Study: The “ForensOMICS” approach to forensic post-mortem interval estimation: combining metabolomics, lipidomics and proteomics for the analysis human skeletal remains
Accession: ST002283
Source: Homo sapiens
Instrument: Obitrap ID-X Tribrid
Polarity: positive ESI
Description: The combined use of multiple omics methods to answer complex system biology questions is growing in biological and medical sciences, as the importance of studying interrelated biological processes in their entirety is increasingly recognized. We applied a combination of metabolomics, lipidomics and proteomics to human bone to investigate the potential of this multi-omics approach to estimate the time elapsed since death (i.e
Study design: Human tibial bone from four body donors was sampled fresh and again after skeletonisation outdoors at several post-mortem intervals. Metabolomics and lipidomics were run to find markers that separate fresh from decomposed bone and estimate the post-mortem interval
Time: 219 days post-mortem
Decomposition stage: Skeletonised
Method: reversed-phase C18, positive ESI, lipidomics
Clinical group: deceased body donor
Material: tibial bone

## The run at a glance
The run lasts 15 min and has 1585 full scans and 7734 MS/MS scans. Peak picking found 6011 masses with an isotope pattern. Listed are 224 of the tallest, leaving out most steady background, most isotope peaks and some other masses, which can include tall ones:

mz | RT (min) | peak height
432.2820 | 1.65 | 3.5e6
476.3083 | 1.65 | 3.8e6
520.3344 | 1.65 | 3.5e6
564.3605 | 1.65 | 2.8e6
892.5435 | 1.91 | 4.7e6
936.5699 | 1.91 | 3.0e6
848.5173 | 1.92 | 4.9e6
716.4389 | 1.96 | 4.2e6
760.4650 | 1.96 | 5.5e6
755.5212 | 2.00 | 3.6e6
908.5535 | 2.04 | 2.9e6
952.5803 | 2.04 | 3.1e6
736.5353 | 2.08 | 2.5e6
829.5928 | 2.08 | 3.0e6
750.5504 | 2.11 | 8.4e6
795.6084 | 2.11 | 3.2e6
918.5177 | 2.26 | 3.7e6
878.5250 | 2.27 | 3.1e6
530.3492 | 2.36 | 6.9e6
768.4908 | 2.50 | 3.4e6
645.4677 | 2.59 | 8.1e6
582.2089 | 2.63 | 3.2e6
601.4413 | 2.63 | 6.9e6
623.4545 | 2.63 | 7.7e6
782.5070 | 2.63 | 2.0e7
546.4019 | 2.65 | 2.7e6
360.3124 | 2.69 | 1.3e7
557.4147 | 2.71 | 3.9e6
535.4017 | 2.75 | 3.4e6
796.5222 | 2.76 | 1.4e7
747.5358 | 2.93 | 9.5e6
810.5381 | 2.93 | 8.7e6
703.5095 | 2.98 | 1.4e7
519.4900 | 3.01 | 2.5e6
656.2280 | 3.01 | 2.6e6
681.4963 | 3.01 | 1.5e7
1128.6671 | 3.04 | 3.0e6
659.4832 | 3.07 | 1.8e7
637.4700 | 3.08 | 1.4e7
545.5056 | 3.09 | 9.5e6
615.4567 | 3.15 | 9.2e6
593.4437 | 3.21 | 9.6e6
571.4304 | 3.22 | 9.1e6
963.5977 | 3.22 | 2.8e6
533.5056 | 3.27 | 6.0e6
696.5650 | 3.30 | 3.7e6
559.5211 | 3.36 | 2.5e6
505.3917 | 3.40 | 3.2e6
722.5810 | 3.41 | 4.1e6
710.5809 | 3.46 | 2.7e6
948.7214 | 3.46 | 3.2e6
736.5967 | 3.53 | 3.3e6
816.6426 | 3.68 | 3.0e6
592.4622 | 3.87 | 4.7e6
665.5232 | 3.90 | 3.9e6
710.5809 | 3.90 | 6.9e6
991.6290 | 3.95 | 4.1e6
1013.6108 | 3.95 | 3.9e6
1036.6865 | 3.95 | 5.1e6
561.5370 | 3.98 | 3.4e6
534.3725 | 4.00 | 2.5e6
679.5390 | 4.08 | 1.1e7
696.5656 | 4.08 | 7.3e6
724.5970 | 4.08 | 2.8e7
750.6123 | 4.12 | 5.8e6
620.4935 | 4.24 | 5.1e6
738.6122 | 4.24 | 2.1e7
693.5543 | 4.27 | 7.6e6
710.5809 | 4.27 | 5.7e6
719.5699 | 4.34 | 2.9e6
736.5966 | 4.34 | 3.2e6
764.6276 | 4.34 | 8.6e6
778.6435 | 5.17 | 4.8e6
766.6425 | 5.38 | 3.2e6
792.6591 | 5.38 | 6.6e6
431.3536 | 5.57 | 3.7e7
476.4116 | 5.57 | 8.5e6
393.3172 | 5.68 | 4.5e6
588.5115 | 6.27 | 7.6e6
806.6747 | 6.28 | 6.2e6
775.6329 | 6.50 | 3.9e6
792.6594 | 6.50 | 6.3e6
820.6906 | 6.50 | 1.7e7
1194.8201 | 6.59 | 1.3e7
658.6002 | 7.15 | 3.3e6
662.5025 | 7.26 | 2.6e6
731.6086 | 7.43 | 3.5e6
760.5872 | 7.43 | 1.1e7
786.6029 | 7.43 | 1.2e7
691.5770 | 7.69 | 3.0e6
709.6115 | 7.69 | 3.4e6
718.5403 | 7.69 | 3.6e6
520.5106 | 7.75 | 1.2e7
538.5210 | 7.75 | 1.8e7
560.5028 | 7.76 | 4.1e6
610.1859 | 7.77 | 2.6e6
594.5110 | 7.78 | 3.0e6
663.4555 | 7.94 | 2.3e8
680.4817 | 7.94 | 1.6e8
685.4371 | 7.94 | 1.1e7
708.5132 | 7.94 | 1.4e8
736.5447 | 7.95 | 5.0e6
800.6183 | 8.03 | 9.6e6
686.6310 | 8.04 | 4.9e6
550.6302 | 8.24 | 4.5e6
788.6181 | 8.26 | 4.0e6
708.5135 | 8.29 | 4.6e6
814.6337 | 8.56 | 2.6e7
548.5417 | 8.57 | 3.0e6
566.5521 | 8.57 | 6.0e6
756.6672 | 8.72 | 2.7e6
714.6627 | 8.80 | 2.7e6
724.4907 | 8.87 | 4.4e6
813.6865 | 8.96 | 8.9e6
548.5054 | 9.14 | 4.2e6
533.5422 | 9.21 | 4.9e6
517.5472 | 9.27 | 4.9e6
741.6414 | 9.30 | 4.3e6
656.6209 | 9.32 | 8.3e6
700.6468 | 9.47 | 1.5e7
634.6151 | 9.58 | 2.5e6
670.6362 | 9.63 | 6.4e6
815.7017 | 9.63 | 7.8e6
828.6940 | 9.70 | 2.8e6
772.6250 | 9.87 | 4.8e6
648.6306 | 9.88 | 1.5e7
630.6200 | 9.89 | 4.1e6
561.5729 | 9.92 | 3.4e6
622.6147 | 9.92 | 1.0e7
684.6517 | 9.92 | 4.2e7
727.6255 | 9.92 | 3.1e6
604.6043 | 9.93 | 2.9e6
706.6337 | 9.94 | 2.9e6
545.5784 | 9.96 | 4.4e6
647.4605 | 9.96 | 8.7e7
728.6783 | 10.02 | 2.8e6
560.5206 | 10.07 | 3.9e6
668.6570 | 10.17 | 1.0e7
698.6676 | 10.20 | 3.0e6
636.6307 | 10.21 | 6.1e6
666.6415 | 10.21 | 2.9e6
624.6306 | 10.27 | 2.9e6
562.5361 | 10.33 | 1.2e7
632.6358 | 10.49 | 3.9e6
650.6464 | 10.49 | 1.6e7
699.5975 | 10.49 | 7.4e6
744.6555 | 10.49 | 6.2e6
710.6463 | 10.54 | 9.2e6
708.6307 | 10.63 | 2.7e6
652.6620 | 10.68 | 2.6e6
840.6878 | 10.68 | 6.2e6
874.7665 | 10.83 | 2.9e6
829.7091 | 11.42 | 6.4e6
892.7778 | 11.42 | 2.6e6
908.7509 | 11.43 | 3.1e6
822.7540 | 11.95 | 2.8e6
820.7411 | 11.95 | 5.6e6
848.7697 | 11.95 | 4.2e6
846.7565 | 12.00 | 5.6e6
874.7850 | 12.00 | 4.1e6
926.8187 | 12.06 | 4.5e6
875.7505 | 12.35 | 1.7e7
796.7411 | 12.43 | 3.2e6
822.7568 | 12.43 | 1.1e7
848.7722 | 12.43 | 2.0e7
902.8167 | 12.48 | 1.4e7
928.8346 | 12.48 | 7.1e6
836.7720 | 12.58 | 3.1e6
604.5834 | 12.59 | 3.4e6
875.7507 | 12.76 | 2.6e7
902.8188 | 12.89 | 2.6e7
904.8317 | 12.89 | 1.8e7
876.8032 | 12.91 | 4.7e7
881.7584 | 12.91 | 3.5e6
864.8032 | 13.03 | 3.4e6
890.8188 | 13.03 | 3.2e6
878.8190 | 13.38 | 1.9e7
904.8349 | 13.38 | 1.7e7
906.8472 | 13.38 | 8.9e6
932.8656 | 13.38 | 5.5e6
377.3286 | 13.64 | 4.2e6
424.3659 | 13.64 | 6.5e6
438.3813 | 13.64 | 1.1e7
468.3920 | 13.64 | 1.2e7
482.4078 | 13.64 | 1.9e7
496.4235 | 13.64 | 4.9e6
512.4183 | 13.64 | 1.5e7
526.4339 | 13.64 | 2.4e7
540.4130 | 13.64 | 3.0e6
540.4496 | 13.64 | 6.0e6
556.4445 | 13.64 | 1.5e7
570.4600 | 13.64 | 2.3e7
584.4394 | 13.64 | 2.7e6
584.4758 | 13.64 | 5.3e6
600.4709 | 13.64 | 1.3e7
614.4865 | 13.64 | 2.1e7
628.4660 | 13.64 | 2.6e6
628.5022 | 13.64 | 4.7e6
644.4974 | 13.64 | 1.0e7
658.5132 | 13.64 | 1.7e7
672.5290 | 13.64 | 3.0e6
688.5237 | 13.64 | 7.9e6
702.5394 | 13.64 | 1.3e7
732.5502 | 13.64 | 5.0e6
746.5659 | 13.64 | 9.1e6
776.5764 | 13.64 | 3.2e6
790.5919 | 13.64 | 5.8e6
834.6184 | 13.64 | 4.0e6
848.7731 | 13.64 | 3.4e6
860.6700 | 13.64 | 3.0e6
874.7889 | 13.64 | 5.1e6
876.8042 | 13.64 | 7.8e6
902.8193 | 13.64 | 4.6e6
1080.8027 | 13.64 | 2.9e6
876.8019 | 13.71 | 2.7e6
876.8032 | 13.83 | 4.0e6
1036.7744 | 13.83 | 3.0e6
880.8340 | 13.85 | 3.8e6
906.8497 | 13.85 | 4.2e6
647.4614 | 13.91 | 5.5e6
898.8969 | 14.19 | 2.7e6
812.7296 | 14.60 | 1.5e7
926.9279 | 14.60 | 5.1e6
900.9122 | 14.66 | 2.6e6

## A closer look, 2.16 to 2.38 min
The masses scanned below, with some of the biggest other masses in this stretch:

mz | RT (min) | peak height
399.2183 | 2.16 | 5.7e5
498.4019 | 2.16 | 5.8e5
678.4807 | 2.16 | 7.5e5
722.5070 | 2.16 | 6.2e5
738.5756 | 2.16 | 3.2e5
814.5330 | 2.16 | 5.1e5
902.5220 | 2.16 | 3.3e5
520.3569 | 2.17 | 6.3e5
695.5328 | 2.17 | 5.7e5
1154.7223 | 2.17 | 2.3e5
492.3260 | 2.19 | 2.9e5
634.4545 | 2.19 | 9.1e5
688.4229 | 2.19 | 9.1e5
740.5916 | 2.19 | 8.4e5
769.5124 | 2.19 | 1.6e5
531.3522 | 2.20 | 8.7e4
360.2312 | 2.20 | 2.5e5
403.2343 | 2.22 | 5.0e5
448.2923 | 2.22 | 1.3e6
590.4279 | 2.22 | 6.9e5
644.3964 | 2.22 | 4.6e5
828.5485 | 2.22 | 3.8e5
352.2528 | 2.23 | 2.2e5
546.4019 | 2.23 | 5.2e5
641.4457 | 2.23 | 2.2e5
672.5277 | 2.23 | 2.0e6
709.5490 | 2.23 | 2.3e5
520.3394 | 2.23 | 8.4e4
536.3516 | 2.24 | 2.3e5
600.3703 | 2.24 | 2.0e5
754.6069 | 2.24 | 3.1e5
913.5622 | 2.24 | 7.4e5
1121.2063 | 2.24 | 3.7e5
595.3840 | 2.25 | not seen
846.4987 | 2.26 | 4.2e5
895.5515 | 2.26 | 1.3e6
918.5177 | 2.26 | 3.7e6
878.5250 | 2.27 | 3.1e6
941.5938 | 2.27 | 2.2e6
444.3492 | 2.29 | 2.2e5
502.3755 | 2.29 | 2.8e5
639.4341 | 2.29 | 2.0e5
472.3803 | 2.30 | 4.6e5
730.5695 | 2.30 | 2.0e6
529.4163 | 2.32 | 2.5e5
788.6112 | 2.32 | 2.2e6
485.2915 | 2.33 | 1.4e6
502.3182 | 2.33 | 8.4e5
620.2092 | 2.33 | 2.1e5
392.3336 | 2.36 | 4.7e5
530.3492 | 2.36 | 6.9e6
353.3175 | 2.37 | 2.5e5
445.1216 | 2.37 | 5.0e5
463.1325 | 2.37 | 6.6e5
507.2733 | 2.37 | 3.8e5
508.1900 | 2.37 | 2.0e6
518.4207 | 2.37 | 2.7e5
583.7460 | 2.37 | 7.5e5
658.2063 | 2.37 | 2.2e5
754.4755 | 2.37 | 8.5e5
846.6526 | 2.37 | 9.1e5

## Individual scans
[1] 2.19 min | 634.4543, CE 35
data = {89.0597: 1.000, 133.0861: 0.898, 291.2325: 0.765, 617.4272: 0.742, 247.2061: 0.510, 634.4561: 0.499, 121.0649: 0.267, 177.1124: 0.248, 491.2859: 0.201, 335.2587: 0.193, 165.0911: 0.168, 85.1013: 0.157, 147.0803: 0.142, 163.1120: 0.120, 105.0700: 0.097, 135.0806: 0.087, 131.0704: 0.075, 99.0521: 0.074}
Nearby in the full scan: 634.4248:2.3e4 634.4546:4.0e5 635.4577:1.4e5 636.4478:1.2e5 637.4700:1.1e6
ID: Level 3: C33H60O10 | [M+NH4]+ | Nonoxynol-9 or isomer | CCCCCCCCCc1ccc(OCCOCCOCCOCCOCCOCCOCCOCCOCCO)cc1.
Fragment ions:
634.4561 C33H64NO10+ (precursor)
617.4272 C33H61O10+ loss of NH3
491.2859 C24H43O10+ loss of C9H21N
335.2587 C21H35O3+
291.2325 C19H31O2+
247.2061 C17H27O+
177.1124 C8H17O4+
165.0911 C10H13O2+
163.1120 C11H15O+
147.0803 C10H11O+
135.0806 C9H11O+
131.0704 C6H11O3+
121.0649 C8H9O+
89.0597 C4H9O2+
85.1013 C6H13+

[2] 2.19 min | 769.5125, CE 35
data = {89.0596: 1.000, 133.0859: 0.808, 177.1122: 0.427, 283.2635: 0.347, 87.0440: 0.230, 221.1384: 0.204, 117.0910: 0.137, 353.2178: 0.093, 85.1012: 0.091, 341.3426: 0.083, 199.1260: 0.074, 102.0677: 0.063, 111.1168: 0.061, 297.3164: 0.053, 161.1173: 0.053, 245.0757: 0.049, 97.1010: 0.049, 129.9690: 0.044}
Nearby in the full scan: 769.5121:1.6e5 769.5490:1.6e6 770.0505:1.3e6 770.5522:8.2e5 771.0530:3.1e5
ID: Small ions: 161.1173 C8H17O3+, 117.0910 C6H13O2+, 111.1168 C8H15+, 89.0596 C4H9O2+, 87.0440 C4H7O2+, 85.1012 C6H13+. Commonly read as 89.0596 (polyethylene glycol unit), though other structures fit. No confident formula. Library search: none. The spectrum may be mixed.

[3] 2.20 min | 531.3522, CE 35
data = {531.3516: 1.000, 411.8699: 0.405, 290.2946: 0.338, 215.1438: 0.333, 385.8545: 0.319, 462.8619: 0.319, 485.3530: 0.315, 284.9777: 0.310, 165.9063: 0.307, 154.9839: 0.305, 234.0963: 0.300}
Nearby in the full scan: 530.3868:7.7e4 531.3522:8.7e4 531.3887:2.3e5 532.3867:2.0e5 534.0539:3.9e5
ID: The ion is C26H52NaO9+. This ion alone may not settle the call. The spectrum may be mixed.

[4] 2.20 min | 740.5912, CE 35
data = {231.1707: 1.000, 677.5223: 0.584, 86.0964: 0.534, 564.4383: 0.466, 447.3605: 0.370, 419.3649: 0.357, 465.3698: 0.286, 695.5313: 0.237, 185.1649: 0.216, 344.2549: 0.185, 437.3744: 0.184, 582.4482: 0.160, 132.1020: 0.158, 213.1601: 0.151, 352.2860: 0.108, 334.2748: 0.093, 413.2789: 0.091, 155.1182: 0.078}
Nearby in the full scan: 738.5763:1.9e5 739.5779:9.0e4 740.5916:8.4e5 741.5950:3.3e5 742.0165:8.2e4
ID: Mass differences fit C2H7N to 695.5313. Small ions: 155.1182 C8H15N2O+, 132.1020 C6H14NO2+, 86.0964 C5H12N+. Commonly read as 86.0964 (leucine or isoleucine immonium), though other structures fit. Ranked ion formulas (unconfirmed): C40H78N5O7+ 0.17. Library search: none.

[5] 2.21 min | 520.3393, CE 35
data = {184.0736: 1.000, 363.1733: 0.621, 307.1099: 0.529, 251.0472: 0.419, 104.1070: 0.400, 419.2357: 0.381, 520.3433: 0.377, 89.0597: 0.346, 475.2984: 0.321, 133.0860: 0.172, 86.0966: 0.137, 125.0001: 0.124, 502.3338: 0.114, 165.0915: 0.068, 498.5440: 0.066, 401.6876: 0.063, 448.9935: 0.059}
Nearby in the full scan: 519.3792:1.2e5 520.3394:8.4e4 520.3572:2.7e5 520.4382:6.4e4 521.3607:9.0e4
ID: Ion formula probably C26H51NO7P+. Confidence 0.75. The spectrum may be mixed.
Fragment ions:
520.3433 C26H51NO7P+ (precursor)
251.0472 C12H12O4P+
184.0736 C5H15NO4P+
165.0915 C10H13O2+
125.0001 C2H6O4P+
104.1070 C5H14NO+
86.0966 C5H12N+

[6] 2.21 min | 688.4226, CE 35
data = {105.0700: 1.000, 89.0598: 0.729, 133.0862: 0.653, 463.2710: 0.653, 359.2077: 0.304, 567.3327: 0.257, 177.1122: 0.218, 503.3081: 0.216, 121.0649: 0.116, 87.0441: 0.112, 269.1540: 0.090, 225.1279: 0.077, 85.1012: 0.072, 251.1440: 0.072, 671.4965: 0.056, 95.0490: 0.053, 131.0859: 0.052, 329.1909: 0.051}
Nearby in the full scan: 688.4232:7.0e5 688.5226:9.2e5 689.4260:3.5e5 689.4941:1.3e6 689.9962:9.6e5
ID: Small ions: 131.0859 C10H11+, 121.0649 C8H9O+, 105.0700 C8H9+, 95.0490 C6H7O+, 89.0598 C4H9O2+, 87.0441 C4H7O2+, 85.1012 C6H13+. Commonly read as 89.0598 (polyethylene glycol unit), though other structures fit. No confident formula. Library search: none. The spectrum may be mixed.

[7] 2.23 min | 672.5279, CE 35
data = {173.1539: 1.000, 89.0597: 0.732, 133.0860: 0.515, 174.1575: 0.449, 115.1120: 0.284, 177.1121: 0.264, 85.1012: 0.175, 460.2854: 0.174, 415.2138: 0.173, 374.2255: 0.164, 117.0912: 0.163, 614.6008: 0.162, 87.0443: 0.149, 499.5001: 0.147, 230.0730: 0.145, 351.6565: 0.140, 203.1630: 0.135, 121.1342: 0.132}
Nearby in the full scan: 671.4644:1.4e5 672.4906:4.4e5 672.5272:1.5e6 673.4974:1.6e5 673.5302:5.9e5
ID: Ion formula probably C34H74NO11+. Confidence 0.51.
Possible structures for C34H70O11 [M+NH4]+ (probability):
CCCCCCCCCCCCCCOCCOCCOCCOCCOCCOCCOCCOCCOCCOCCO (21%)
not listed (79%)
Fragment ions:
177.1121 C8H17O4+
173.1539 C10H21O2+
117.0912 C6H13O2+
115.1120 C7H15O+
89.0597 C4H9O2+
87.0443 C4H7O2+
85.1012 C6H13+

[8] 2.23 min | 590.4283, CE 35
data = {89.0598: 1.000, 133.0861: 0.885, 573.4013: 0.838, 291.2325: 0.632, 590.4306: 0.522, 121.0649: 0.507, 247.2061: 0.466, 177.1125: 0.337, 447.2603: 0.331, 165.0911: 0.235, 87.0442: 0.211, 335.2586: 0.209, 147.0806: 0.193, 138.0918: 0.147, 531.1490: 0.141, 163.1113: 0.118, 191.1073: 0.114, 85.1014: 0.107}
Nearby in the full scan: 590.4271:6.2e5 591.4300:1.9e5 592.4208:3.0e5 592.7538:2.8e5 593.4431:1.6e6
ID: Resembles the [M+NH4]+ spectrum of Nonoxynol-9 (CCCCCCCCCc1ccc(OCCOCCOCCOCCOCCOCCOCCOCCOCCO)cc1, m/z 634.4525); the precursor differs by -C2H4O. Ion C31H60NO9+, neutral C31H56O9. The scaffold is a hypothesis.
Fragment ions:
590.4306 C31H60NO9+ (precursor)
573.4013 C31H57O9+ loss of NH3
447.2603 C22H39O9+ loss of C9H21N
291.2325 C19H31O2+
247.2061 C17H27O+
191.1073 C12H15O2+
165.0911 C10H13O2+
163.1113 C11H15O+
147.0806 C10H11O+
121.0649 C8H9O+
87.0442 C4H7O2+
85.1014 C6H13+

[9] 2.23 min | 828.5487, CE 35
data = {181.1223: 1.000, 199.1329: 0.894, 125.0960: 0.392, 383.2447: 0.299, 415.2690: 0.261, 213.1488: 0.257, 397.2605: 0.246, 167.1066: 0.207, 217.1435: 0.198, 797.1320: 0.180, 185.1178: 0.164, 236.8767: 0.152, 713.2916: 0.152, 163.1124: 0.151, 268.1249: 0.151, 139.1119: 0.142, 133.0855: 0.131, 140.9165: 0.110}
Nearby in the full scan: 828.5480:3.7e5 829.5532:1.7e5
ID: The ion is C44H78NO13+. Confidence 0.99.
Fragment ions:
415.2690 C22H39O7+
397.2605 C25H35NO3+•
383.2447 C24H33NO3+•
268.1249 C21H16+•
217.1435 C11H21O4+
213.1488 C12H21O3+
199.1329 C11H19O3+
185.1178 C10H17O3+
181.1223 C11H17O2+
167.1066 C10H15O2+
163.1124 C11H15O+
139.1119 C9H15O+
125.0960 C8H13O+

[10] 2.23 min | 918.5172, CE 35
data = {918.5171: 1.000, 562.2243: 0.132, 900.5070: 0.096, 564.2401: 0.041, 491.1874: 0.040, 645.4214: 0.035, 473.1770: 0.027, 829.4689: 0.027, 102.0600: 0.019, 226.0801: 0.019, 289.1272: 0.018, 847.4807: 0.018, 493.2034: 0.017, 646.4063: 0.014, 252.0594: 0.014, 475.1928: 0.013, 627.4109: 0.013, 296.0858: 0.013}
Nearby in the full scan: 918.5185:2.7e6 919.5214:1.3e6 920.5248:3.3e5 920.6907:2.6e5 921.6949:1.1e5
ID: Tentatively Verucopeptin, CCC(C)CC(C)CC(C)C=C(C)C1OC(O)(C(C)(O)C(=O)NC2C(=O)N3NCCCC3C(=O)N(O)CC(=O)N(C)CC(=O)NCC(=O)N(C)CC(=O)OC2C(C)C)CCC1OC or a related isomer (C43H73N7O13, [M+Na]+). Confidence 0.52.
Possible structures for C43H73N7O13 [M+Na]+ (probability):
Verucopeptin, CCC(C)CC(C)CC(C)C=C(C)C1OC(O)(C(C)(O)C(=O)NC2C(=O)N3NCCCC3C(=O)N(O)CC(=O)N(C)CC(=O)NCC(=O)N(C)CC(=O)OC2C(C)C)CCC1OC (41%)
CCC(C)CC(C)CC(C)C=C(C)C(O)C(CCC(=O)C(C)(O)C(=O)N1C(=O)CN(C)C(=O)CNC(=O)CN(C)C(=O)CN(O)C(=O)C2CCCNN2C(=O)C1C(O)C(C)C)OC (8%)
not listed (51%)
Fragment ions:
918.5171 C43H73N7NaO13+ (precursor)
900.5070 C43H71N7NaO12+ loss of H2O
296.0858 C10H15N3NaO6+
289.1272 C12H18N4NaO3+
252.0594 C8H11N3NaO5+
226.0801 C7H13N3NaO4+

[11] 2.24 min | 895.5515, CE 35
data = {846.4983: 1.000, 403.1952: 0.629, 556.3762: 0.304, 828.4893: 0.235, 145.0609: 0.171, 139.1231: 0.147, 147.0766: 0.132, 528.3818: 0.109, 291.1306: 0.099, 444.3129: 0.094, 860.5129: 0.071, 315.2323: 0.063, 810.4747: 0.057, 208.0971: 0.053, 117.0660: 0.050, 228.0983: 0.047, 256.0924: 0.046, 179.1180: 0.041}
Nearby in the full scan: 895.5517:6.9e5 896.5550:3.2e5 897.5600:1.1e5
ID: Ion formula probably C43H75N8O12+. This ion alone may not settle the call. Confidence 0.78.
Fragment ions:
860.5129 C43H70N7O11+ loss of H2O + NH3
846.4983 C42H68N7O11+
828.4893 C42H66N7O10+
556.3762 C32H50N3O5+
315.2323 C21H31O2+
256.0924 C10H14N3O5+
228.0983 C9H14N3O4+
208.0971 C11H14NO3+
179.1180 C10H15N2O+
147.0766 C5H11N2O3+
145.0609 C5H9N2O3+
139.1231 C8H15N2+
117.0660 C4H9N2O2+

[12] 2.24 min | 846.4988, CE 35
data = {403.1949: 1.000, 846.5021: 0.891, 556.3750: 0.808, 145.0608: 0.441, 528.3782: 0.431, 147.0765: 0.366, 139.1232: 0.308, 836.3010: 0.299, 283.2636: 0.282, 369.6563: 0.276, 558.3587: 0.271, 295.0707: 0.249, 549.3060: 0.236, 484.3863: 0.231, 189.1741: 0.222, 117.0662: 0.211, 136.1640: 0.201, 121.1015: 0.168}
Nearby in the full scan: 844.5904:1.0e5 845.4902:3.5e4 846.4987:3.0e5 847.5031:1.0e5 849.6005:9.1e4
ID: Elutes with scan 11, which has this ion among its fragments, so it may be a piece formed before the scan. From this scan alone: Small ions: 147.0765 C5H11N2O3+, 145.0608 C5H9N2O3+, 139.1232 C8H15N2+, 121.1015 C9H13+, 117.0662 C4H9N2O2+. No confident formula. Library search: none.

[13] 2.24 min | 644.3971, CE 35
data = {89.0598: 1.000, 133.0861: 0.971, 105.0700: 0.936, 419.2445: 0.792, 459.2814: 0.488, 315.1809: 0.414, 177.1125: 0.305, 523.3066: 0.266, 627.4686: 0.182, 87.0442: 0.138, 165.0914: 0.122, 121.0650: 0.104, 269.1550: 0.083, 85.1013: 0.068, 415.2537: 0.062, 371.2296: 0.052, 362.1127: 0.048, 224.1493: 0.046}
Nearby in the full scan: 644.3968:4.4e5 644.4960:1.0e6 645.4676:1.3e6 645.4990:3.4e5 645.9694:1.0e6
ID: Small ions: 165.0914 C10H13O2+, 121.0650 C8H9O+, 105.0700 C8H9+, 89.0598 C4H9O2+, 87.0442 C4H7O2+, 85.1013 C6H13+. Commonly read as 89.0598 (polyethylene glycol unit), though other structures fit. No confident formula. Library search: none. The spectrum may be mixed.

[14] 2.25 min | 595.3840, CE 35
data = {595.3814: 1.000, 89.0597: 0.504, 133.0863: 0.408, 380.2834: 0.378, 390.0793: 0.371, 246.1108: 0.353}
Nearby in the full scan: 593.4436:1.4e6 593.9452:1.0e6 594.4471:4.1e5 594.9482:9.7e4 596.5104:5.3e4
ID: Likely formula C31H56O9 ([M+Na]+, ion C31H56NaO9+). This ion alone may not settle the call. Confidence 0.80.

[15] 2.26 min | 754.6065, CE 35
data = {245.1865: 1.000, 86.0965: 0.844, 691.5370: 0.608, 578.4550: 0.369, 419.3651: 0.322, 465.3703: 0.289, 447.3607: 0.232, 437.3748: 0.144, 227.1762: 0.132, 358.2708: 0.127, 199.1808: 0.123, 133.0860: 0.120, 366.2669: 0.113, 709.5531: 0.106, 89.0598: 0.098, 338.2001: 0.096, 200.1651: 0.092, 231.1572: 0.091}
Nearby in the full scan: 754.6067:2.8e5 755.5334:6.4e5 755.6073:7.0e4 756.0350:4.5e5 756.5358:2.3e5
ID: Small ions: 89.0598 C4H9O2+, 86.0965 C5H12N+. Commonly read as 86.0965 (leucine or isoleucine immonium), though other structures fit. No confident formula. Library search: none.

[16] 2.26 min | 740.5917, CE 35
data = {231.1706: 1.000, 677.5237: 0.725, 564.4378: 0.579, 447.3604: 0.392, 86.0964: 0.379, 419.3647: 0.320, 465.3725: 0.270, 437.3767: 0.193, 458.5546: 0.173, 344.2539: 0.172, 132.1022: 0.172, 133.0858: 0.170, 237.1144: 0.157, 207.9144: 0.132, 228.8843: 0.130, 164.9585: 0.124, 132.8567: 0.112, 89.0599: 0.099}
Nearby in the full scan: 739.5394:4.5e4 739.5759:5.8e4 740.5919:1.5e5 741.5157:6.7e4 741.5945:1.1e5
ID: Small ions: 132.1022 C6H14NO2+, 89.0599 C4H9O2+, 86.0964 C5H12N+. Commonly read as 86.0964 (leucine or isoleucine immonium), though other structures fit. No confident formula. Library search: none.

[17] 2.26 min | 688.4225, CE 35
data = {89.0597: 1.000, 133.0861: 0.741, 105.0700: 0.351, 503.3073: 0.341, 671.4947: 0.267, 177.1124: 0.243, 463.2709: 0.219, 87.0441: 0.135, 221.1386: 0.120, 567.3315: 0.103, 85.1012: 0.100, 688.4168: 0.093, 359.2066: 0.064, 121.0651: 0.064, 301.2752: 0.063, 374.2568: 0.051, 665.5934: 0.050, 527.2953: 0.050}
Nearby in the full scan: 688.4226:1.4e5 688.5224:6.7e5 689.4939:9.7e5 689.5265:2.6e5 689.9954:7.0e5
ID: Small ions: 121.0651 C8H9O+, 105.0700 C8H9+, 89.0597 C4H9O2+, 87.0441 C4H7O2+, 85.1012 C6H13+. Commonly read as 89.0597 (polyethylene glycol unit), though other structures fit. No confident formula. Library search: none. The spectrum may be mixed.

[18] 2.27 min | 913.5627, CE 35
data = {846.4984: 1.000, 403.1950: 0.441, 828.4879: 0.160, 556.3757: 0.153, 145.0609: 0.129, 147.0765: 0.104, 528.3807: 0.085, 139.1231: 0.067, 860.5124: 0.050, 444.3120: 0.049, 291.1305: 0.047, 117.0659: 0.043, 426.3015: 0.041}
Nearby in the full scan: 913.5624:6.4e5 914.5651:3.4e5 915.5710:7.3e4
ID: Elutes with scan 10, and the two masses fit one molecule, C43H73N7O13, as [M+Na]+ there and [M+NH4]+ here. So this ion is probably C43H77N8O13+.
Possible structures for C43H73N7O13 [M+NH4]+ (probability):
Verucopeptin, CCC(C)CC(C)CC(C)C=C(C)C1OC(O)(C(C)(O)C(=O)NC2C(=O)N3NCCCC3C(=O)N(O)CC(=O)N(C)CC(=O)NCC(=O)N(C)CC(=O)OC2C(C)C)CCC1OC (44%)
CCC(C)CC(C)CC(C)C=C(C)C(O)C(CCC(=O)C(C)(O)C(=O)N1C(=O)CN(C)C(=O)CNC(=O)CN(C)C(=O)CN(O)C(=O)C2CCCNN2C(=O)C1C(O)C(C)C)OC (4%)
not listed (52%)
Fragment ions:
860.5124 C43H70N7O11+ loss of 2 H2O + NH3
846.4984 C42H68N7O11+
828.4879 C42H66N7O10+
556.3757 C32H50N3O5+
528.3807 C31H50N3O4+
426.3015 C27H40NO3+
291.1305 C10H19N4O6+
147.0765 C5H11N2O3+
145.0609 C5H9N2O3+
139.1231 C8H15N2+
117.0659 C4H9N2O2+

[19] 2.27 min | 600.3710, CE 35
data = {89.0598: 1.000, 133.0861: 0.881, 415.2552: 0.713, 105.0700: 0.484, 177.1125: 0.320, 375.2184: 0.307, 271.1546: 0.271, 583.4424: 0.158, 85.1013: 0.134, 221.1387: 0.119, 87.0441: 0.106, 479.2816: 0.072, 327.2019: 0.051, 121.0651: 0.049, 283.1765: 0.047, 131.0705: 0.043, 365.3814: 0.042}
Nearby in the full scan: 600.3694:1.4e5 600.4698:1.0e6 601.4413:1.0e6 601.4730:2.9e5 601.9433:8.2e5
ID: Small ions: 105.0700 C8H9+, 89.0598 C4H9O2+, 87.0441 C4H7O2+, 85.1013 C6H13+. Commonly read as 89.0598 (polyethylene glycol unit), though other structures fit. No confident formula. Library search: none. The spectrum may be mixed.

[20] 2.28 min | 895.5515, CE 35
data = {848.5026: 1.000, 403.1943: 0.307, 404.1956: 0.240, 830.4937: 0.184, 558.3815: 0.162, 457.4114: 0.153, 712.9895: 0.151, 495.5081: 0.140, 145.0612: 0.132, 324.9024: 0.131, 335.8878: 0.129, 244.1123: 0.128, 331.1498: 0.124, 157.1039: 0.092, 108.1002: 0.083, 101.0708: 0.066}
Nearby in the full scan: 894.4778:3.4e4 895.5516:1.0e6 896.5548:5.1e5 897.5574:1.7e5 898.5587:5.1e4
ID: Ion formula probably C43H75N8O12+. This ion alone may not settle the call.

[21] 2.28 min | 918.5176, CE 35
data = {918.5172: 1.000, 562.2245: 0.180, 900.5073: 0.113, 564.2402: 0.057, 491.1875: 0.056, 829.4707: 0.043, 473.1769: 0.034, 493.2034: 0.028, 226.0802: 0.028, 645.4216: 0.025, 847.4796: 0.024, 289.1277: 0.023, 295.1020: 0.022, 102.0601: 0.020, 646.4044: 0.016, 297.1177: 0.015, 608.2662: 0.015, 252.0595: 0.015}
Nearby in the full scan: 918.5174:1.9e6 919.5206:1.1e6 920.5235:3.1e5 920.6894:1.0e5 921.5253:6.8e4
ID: Tentatively Verucopeptin, CCC(C)CC(C)CC(C)C=C(C)C1OC(O)(C(C)(O)C(=O)NC2C(=O)N3NCCCC3C(=O)N(O)CC(=O)N(C)CC(=O)NCC(=O)N(C)CC(=O)OC2C(C)C)CCC1OC or a related isomer (C43H73N7O13, [M+Na]+). Confidence 0.52.
Possible structures for C43H73N7O13 [M+Na]+ (probability):
Verucopeptin, CCC(C)CC(C)CC(C)C=C(C)C1OC(O)(C(C)(O)C(=O)NC2C(=O)N3NCCCC3C(=O)N(O)CC(=O)N(C)CC(=O)NCC(=O)N(C)CC(=O)OC2C(C)C)CCC1OC (41%)
CCC(C)CC(C)CC(C)C=C(C)C(O)C(CCC(=O)C(C)(O)C(=O)N1C(=O)CN(C)C(=O)CNC(=O)CN(C)C(=O)CN(O)C(=O)C2CCCNN2C(=O)C1C(O)C(C)C)OC (8%)
not listed (51%)
Fragment ions:
918.5172 C43H73N7NaO13+ (precursor)
900.5073 C43H71N7NaO12+ loss of H2O
252.0595 C8H11N3NaO5+
226.0802 C7H13N3NaO4+

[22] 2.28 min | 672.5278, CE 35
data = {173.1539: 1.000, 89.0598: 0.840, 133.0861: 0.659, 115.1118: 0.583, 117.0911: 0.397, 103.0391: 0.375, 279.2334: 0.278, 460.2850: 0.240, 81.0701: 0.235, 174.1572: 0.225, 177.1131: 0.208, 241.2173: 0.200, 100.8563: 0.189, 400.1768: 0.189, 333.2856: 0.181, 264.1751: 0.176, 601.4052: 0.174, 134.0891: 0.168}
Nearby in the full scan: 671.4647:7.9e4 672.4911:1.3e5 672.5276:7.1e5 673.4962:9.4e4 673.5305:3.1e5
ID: Likely formula C34H70O11 ([M+NH4]+, ion C34H74NO11+). Confidence 0.71. Class: Organooxygen compounds.
Fragment ions:
264.1751 C19H22N+
241.2173 C15H29O2+
177.1131 C8H17O4+
173.1539 C10H21O2+
117.0911 C6H13O2+
115.1118 C7H15O+
103.0391 C4H7O3+
89.0598 C4H9O2+
81.0701 C6H9+

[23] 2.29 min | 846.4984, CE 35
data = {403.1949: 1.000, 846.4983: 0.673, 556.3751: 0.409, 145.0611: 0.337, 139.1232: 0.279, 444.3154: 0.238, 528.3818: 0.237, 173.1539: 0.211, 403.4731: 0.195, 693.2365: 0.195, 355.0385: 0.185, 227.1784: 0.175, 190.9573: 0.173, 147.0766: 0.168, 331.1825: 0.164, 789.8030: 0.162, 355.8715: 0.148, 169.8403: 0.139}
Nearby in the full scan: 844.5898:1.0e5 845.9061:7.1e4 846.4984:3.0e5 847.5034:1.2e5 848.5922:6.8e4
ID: Elutes with scan 11, whose fragments include this mass, so it may be a piece formed before the scan. Going by this scan only: Small ions: 173.1539 C10H21O2+, 147.0766 C5H11N2O3+, 145.0611 C5H9N2O3+, 139.1232 C8H15N2+. No confident formula. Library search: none.

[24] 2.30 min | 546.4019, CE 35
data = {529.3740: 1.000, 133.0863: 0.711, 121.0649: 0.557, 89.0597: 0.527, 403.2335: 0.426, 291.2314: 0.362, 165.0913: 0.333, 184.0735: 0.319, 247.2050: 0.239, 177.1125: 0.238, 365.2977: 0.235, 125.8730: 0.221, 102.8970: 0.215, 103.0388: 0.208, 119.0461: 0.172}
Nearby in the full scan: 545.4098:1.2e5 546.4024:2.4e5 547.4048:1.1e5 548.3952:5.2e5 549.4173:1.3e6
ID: Mass differences fit NH3 to 529.3740. Small ions: 165.0913 C10H13O2+, 121.0649 C8H9O+, 103.0388 C4H7O3+, 89.0597 C4H9O2+. Commonly read as 89.0597 (polyethylene glycol unit), though other structures fit. No confident formula. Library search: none. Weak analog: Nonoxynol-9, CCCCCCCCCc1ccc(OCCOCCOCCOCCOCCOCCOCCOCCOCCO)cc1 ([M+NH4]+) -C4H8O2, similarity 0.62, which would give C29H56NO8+.

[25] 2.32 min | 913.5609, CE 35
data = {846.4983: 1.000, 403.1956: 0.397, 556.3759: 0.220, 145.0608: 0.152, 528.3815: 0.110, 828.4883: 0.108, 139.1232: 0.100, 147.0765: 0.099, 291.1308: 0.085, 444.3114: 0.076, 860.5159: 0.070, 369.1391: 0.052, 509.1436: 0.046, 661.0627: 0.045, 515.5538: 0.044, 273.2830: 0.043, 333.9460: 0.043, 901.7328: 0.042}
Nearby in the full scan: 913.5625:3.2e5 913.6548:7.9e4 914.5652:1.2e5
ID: Appears at about the same time as scan 10, and together they fit one molecule, C43H73N7O13, as [M+Na]+ there and [M+NH4]+ here. That would make the ion C43H77N8O13+.
Possible structures for C43H73N7O13 [M+NH4]+ (probability):
Verucopeptin, CCC(C)CC(C)CC(C)C=C(C)C1OC(O)(C(C)(O)C(=O)NC2C(=O)N3NCCCC3C(=O)N(O)CC(=O)N(C)CC(=O)NCC(=O)N(C)CC(=O)OC2C(C)C)CCC1OC (44%)
CCC(C)CC(C)CC(C)C=C(C)C(O)C(CCC(=O)C(C)(O)C(=O)N1C(=O)CN(C)C(=O)CNC(=O)CN(C)C(=O)CN(O)C(=O)C2CCCNN2C(=O)C1C(O)C(C)C)OC (4%)
not listed (52%)
Fragment ions:
860.5159 C43H70N7O11+ loss of 2 H2O + NH3
846.4983 C42H68N7O11+
828.4883 C42H66N7O10+
556.3759 C32H50N3O5+
515.5538 C37H71+
147.0765 C5H11N2O3+
145.0608 C5H9N2O3+
139.1232 C8H15N2+

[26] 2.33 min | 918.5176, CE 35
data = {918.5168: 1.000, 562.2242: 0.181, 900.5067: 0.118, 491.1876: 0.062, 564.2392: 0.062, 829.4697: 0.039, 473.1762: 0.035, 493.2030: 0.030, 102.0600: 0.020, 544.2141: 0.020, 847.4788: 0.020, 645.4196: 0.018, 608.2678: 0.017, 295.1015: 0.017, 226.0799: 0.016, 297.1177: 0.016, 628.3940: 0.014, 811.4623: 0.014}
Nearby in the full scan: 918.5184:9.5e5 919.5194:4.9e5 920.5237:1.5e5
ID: Tentatively Verucopeptin, CCC(C)CC(C)CC(C)C=C(C)C1OC(O)(C(C)(O)C(=O)NC2C(=O)N3NCCCC3C(=O)N(O)CC(=O)N(C)CC(=O)NCC(=O)N(C)CC(=O)OC2C(C)C)CCC1OC or a related isomer (C43H73N7O13, [M+Na]+). Confidence 0.51.
Possible structures for C43H73N7O13 [M+Na]+ (probability):
Verucopeptin, CCC(C)CC(C)CC(C)C=C(C)C1OC(O)(C(C)(O)C(=O)NC2C(=O)N3NCCCC3C(=O)N(O)CC(=O)N(C)CC(=O)NCC(=O)N(C)CC(=O)OC2C(C)C)CCC1OC (41%)
CCC(C)CC(C)CC(C)C=C(C)C(O)C(CCC(=O)C(C)(O)C(=O)N1C(=O)CN(C)C(=O)CNC(=O)CN(C)C(=O)CN(O)C(=O)C2CCCNN2C(=O)C1C(O)C(C)C)OC (8%)
not listed (51%)
Fragment ions:
918.5168 C43H73N7NaO13+ (precursor)
900.5067 C43H71N7NaO12+ loss of H2O
847.4788 C40H68N6NaO12+ loss of C3H5NO
811.4623 C42H63N6O10+
295.1015 C10H16N4NaO5+
226.0799 C7H13N3NaO4+

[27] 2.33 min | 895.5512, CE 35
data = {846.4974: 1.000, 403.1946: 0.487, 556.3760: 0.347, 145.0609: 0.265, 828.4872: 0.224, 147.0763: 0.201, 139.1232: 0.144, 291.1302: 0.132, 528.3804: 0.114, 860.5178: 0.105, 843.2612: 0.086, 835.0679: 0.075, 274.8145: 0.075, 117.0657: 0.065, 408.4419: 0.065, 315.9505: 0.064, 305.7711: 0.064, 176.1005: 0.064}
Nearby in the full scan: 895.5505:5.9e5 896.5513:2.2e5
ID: Ion formula probably C43H75N8O12+. This ion alone may not settle the call. Confidence 0.77.
Fragment ions:
846.4974 C42H68N7O11+
828.4872 C42H66N7O10+
556.3760 C32H50N3O5+
528.3804 C31H50N3O4+
403.1946 C15H27N6O7+
291.1302 C10H19N4O6+
147.0763 C5H11N2O3+
145.0609 C5H9N2O3+
139.1232 C8H15N2+
117.0657 C4H9N2O2+

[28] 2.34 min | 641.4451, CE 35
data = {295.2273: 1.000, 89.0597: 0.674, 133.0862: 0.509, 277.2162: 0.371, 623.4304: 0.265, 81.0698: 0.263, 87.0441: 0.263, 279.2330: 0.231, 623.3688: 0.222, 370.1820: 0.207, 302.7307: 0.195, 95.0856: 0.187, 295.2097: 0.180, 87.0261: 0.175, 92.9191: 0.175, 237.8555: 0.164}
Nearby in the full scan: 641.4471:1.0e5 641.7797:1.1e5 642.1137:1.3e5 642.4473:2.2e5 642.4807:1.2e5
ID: Small ions: 95.0856 C7H11+, 89.0597 C4H9O2+, 87.0441 C4H7O2+, 81.0698 C6H9+. Commonly read as 89.0597 (polyethylene glycol unit), though other structures fit. No confident formula. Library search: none. The spectrum may be mixed.

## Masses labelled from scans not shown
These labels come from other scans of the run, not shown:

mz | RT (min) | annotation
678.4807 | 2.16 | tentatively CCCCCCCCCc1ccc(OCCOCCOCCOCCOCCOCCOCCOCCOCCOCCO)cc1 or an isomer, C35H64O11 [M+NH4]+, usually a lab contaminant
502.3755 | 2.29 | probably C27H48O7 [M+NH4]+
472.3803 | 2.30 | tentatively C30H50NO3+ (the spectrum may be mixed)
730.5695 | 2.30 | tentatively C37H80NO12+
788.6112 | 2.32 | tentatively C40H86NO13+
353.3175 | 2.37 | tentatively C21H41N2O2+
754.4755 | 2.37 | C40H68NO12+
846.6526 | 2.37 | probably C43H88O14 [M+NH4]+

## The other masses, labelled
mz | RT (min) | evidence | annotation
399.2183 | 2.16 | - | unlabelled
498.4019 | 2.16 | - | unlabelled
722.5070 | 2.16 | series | likely an ethoxylated polymer, in a series with steps of C2H4O
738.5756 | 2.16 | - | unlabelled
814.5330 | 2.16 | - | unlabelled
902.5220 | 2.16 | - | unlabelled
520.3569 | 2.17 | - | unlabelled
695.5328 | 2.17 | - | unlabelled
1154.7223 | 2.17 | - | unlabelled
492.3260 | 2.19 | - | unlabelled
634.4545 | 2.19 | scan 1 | tentatively Nonoxynol-9 or an isomer, C33H60O10 [M+NH4]+, usually a lab contaminant
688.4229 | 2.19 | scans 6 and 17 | unlabelled
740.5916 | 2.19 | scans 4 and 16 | unlabelled
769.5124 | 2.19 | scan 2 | unlabelled
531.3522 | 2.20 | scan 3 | probably C26H52NaO9+ (the spectrum may be mixed)
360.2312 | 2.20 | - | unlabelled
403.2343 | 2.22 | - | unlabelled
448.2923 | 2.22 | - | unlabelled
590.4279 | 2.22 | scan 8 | probably C31H56O9 [M+NH4]+, in a PEG-type series, so probably a contaminant
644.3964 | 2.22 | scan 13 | unlabelled
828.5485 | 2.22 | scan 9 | C44H78NO13+
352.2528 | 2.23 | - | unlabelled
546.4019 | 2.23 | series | likely an ethoxylated polymer, in a series with steps of C2H4O
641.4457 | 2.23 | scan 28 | unlabelled
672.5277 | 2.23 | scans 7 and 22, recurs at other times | probably C34H70O11 [M+NH4]+ (perhaps background, or a peak's tail)
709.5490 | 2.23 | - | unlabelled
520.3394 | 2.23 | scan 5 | tentatively C26H51NO7P+ (the spectrum may be mixed)
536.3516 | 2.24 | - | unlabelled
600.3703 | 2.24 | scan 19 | unlabelled
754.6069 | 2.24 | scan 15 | unlabelled
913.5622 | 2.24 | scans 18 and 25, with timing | probably [M+NH4]+ of the molecule that gives 918.5177 (tentatively Verucopeptin or an isomer)
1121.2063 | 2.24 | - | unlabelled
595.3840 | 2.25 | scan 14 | probably C31H56O9 [M+Na]+ (not in the survey scan, so doubtful)
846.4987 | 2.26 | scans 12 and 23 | unlabelled
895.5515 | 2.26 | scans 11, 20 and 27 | tentatively C43H75N8O12+
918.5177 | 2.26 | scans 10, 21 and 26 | tentatively Verucopeptin or an isomer, C43H73N7O13 [M+Na]+
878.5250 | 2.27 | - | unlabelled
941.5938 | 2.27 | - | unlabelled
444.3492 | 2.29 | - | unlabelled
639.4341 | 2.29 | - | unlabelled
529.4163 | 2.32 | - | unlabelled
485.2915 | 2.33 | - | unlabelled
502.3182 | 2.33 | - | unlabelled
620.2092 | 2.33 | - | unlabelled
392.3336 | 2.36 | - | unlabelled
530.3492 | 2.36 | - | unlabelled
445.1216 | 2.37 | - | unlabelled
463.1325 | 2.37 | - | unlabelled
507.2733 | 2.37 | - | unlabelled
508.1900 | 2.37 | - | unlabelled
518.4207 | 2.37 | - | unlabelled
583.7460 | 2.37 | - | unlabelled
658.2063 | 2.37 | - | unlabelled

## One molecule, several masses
- At 2.26 min, 2 masses probably come from one molecule, tentatively Verucopeptin or an isomer (C43H73N7O13): 918.5177 [M+Na]+ and 913.5622 [M+NH4]+.